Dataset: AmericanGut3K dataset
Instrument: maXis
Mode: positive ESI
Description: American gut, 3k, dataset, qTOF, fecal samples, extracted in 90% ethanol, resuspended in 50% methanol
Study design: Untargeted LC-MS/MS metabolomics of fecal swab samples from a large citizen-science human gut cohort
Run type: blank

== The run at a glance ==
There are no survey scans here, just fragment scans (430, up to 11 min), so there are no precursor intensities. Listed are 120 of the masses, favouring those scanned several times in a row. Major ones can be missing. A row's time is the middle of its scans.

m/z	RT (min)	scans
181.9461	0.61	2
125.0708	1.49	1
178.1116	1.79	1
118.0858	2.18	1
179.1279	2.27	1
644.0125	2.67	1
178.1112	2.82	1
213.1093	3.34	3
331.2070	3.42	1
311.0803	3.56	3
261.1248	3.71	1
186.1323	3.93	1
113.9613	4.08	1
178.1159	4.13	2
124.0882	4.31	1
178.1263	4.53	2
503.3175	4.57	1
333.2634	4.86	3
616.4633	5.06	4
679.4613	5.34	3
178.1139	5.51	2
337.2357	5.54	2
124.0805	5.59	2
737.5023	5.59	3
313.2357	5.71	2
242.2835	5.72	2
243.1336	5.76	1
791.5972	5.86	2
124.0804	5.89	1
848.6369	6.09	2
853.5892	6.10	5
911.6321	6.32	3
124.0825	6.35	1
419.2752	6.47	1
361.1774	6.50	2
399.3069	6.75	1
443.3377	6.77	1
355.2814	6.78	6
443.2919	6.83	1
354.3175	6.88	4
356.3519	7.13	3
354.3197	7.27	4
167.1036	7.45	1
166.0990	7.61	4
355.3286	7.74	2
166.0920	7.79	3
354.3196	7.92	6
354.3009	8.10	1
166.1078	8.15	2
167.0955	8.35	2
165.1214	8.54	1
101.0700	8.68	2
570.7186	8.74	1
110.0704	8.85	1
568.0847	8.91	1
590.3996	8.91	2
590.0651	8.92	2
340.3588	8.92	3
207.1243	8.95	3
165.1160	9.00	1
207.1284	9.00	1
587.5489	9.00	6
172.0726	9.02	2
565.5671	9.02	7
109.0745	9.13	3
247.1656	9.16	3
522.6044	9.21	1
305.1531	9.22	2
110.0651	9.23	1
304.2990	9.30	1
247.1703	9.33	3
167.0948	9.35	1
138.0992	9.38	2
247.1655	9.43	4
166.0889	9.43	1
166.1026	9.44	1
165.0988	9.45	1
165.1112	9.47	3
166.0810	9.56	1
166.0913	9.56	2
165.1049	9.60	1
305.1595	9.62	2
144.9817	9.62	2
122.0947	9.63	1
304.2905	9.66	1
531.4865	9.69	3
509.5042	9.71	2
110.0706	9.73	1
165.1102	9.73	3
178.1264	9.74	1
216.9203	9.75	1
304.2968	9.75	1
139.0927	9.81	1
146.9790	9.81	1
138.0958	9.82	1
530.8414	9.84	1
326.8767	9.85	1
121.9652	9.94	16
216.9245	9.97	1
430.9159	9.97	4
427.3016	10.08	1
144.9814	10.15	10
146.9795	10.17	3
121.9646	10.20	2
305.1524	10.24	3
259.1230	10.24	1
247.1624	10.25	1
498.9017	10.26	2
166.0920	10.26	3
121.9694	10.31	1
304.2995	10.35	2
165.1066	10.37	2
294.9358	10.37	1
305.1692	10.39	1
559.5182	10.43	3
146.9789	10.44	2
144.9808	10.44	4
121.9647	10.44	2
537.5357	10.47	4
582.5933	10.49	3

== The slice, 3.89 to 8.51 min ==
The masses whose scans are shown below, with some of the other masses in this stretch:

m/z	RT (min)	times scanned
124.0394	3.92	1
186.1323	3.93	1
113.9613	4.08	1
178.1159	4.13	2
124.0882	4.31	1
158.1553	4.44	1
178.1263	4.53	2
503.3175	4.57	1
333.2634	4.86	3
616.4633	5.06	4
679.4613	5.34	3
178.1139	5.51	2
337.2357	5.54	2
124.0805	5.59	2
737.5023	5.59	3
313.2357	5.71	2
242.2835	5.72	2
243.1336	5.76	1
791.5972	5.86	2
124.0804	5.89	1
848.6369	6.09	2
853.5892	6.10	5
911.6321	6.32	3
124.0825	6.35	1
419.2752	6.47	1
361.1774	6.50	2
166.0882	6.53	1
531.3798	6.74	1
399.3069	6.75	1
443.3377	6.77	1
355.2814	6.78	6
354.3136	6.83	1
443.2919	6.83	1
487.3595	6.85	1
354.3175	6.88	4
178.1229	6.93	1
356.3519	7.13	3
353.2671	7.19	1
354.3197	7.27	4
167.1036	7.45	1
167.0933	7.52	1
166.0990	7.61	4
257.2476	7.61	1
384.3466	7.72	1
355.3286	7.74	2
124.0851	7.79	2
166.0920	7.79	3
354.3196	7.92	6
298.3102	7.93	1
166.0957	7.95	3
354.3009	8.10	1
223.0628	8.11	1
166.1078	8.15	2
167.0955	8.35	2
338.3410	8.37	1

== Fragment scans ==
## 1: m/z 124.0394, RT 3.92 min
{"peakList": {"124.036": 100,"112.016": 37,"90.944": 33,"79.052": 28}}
Best ion formula, uncertain: C6H6NO2+.

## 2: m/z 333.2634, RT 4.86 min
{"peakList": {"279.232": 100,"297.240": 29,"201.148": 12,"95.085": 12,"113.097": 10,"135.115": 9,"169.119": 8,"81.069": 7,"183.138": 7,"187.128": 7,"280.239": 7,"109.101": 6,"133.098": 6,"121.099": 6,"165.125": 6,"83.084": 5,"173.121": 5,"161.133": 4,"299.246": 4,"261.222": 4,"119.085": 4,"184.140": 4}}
Likely formula C18H36O5 ([M+H]+, ion C18H37O5+). Class: Fatty Acyls.
Fragment ions: 81.069 C6H9+; 95.085 C7H11+; 109.101 C8H13+; 113.097 C7H13O+; 161.133 C12H17+; 183.138 C11H19O2+; 201.148 C11H21O3+; 279.232 C18H31O2+ (loss of 3 H2O); 297.240 C18H33O3+ (loss of 2 H2O)
Possible structures for C18H36O5 [M+H]+ (probability): 10,11,12-trihydroxyoctadecanoic acid, CCCCCCC(O)C(O)C(O)CCCCCCCCC(=O)O, p=0.09; 9,11,12-trihydroxyoctadecanoic acid, CCCCCCC(O)C(O)CC(O)CCCCCCCC(=O)O, p=0.04; 9,10,12-trihydroxyoctadecanoic acid, CCCCCCC(O)CC(O)C(O)CCCCCCCC(=O)O, p=0.04; Isophloionolic acid, O=C(O)CCCCCCCC(O)C(O)CCCCCCCCO, p=0.03; none of these, p=0.80

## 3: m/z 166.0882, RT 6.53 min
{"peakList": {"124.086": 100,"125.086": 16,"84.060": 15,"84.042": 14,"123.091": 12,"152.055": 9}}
No confident match or formula.

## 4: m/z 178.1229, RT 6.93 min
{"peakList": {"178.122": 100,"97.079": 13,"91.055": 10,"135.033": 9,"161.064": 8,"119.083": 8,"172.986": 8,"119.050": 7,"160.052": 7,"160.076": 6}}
Best ion formula, uncertain: C11H16NO+.

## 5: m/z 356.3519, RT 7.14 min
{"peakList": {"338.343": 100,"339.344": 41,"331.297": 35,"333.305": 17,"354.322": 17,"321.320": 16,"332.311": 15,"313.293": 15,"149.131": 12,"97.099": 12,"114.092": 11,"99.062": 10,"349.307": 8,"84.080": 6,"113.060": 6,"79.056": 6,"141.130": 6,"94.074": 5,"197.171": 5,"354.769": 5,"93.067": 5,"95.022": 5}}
Likely formula C22H45NO2 ([M+H]+, ion C22H46NO2+).

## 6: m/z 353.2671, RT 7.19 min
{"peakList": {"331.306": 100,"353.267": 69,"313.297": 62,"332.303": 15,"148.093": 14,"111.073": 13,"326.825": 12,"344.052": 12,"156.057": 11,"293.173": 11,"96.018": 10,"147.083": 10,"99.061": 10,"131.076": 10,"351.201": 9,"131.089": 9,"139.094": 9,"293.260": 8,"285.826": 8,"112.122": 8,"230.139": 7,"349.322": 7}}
Ion formula C19H38NaO4+; adduct and structure open. This ion alone may not settle the call. Much of the strong signal is not assigned to this ion.

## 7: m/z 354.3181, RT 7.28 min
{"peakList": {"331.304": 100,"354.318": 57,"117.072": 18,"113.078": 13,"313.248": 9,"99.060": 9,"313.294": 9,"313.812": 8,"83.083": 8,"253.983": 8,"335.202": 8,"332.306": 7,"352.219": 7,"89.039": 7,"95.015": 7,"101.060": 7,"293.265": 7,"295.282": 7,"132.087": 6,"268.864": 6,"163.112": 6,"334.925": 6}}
By mass alone: 101.060 C5H9O2+, 89.039 C7H5+.

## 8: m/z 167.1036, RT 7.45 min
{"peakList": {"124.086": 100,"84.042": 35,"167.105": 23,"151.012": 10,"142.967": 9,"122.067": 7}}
Likely formula C6H10N6 ([M+H]+, ion C6H11N6+).

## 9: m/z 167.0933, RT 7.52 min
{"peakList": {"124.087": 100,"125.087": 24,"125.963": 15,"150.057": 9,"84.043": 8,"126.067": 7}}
Likely formula C7H10N4O ([M+H]+, ion C7H11N4O+).
Fragment ions: 124.087 C6H10N3+ (loss of HNCO); 126.067 C5H8N3O+ (loss of C2H3N)
Possible structures for C7H10N4O [M+H]+ (probability): (2,6-dimethylpyrimidin-4-yl)urea, Cc1cc(NC(N)=O)nc(C)n1, p=0.13; none of these, p=0.87

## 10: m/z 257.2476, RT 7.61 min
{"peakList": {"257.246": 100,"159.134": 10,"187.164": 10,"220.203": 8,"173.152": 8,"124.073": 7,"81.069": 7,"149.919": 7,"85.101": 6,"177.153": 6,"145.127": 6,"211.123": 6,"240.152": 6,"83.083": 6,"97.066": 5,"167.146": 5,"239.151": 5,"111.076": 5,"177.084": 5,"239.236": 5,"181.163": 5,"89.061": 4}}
Likely formula C16H32O2 ([M+H]+, ion C16H33O2+).

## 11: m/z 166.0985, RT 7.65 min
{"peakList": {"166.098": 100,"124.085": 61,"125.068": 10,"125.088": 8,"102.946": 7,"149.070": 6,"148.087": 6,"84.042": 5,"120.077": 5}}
Best ion formula, uncertain: C8H12N3O+. This scan alone may not settle the call.

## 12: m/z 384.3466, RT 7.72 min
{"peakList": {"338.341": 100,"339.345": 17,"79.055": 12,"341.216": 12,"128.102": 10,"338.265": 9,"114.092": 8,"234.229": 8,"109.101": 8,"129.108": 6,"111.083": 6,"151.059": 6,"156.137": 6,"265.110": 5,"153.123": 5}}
Ion formula C23H46NO3+; adduct and structure open.
Fragment ions: 79.055 C6H7+; 109.101 C8H13+; 338.341 C22H44NO+ (loss of CH2O2)

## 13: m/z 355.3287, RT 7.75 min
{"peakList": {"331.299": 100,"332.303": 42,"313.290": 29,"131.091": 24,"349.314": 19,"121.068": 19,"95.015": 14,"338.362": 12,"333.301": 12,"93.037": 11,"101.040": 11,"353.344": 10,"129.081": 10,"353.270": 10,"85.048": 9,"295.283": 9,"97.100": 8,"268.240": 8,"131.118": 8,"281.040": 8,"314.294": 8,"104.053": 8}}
By mass alone: 97.100 C7H13+.

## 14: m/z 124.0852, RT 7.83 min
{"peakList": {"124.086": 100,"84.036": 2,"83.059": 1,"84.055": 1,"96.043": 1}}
Best ion formula, uncertain: C6H10N3+.

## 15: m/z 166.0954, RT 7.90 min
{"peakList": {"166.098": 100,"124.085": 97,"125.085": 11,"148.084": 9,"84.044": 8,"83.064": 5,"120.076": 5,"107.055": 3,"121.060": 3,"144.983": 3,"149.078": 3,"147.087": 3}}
Losses from the precursor: C2H2O to 124.085. By mass alone: 84.044 C4H6NO+.

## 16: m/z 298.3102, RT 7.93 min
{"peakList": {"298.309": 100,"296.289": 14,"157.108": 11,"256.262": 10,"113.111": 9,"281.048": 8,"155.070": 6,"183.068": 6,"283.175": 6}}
Likely formula C19H39NO ([M+H]+, ion C19H40NO+).

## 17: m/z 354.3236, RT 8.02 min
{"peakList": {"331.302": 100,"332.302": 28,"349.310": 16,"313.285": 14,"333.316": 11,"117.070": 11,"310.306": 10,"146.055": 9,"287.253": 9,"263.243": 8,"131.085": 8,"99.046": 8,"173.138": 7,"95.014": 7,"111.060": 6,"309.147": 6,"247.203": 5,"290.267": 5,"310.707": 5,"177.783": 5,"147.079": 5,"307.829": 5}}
By mass alone: 131.085 C10H11+, 117.070 C9H9+.

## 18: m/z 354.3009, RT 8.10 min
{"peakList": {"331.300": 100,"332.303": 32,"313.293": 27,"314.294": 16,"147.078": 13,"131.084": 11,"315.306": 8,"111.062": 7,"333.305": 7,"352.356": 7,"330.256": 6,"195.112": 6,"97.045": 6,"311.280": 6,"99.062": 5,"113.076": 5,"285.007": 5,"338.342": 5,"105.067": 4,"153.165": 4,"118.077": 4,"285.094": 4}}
Best ion formula, uncertain: C21H40NO3+. Much of the strong signal is not assigned to this ion.

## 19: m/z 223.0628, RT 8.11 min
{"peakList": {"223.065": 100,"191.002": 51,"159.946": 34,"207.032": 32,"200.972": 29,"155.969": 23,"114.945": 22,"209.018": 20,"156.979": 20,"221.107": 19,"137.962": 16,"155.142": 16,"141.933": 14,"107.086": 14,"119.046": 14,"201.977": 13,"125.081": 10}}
Best ion formula, uncertain: C9H19S3+. This scan alone may not settle the call. Much of the strong signal is not assigned to this ion.

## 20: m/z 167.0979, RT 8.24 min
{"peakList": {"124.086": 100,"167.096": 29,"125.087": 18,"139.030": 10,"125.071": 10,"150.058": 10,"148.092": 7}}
Likely formula C6H13N3O ([M+Na]+, ion C6H13N3NaO+). The selected precursor is its M+1 isotope peak.

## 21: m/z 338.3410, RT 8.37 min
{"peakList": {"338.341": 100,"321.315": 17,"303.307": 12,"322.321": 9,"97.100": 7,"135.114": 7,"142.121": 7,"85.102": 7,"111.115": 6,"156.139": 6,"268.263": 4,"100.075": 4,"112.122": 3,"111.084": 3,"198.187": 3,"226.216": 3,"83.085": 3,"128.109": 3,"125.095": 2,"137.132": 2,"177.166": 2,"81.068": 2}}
Likely formula C22H43NO ([M+H]+, ion C22H44NO+). Class: Fatty Acyls.
Fragment ions: 83.085 C6H11+; 85.102 C6H13+; 97.100 C7H13+; 100.075 C5H10NO+; 125.095 C8H13O+; 137.132 C10H17+; 142.121 C8H16NO+; 156.139 C9H18NO+; 226.216 C14H28NO+; 268.263 C17H34NO+ (loss of C5H10); 321.315 C22H41O+ (loss of NH3); 338.341 precursor

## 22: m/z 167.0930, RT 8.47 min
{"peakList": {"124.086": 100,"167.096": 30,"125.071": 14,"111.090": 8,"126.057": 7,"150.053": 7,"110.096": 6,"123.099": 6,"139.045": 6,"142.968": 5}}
Likely formula C7H10N4O ([M+H]+, ion C7H11N4O+).
Fragment ions: 124.086 C6H10N3+ (loss of HNCO); 125.071 C6H9N2O+ (loss of CH2N2)

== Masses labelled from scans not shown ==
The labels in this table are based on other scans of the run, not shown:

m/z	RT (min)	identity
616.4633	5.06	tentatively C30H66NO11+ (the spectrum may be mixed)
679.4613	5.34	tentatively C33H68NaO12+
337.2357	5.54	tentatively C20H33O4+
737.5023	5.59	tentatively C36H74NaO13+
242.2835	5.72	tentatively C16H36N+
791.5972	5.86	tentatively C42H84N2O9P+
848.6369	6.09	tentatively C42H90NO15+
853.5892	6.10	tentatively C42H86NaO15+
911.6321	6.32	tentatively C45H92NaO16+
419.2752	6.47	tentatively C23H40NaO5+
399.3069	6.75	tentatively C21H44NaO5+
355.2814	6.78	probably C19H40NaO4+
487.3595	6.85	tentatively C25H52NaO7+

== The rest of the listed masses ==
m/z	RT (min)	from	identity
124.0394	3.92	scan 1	tentatively C6H6NO2+
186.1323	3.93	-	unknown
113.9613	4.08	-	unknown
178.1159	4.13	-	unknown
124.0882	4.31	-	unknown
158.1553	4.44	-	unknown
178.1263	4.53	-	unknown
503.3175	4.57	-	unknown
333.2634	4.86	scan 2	probably C18H36O5 [M+H]+
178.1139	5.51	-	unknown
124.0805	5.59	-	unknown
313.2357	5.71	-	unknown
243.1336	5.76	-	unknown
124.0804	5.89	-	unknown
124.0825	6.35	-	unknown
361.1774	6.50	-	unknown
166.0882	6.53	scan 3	unknown
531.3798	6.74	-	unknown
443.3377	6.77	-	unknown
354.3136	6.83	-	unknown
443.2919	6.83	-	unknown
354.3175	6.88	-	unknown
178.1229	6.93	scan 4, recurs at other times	tentatively C11H16NO+ (perhaps background, or a peak's tail)
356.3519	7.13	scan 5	probably C22H45NO2 [M+H]+
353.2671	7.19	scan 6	probably C19H38NaO4+ (the spectrum may be mixed)
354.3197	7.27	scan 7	unknown
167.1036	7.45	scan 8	probably C6H10N6 [M+H]+
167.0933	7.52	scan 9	probably C7H10N4O [M+H]+
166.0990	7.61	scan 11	tentatively C8H12N3O+
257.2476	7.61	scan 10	probably C16H32O2 [M+H]+
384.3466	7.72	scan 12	C23H46NO3+
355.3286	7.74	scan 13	unknown
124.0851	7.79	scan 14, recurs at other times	tentatively C6H10N3+ (perhaps background, or a peak's tail)
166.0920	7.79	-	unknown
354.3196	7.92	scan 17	unknown
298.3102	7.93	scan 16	probably C19H39NO [M+H]+
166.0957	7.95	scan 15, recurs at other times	unknown (perhaps background, or a peak's tail)
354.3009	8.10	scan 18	tentatively C21H40NO3+ (the spectrum may be mixed)
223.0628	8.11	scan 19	tentatively C9H19S3+ (the spectrum may be mixed)
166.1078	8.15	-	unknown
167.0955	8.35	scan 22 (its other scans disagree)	probably C7H10N4O [M+H]+
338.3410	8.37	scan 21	probably C22H43NO [M+H]+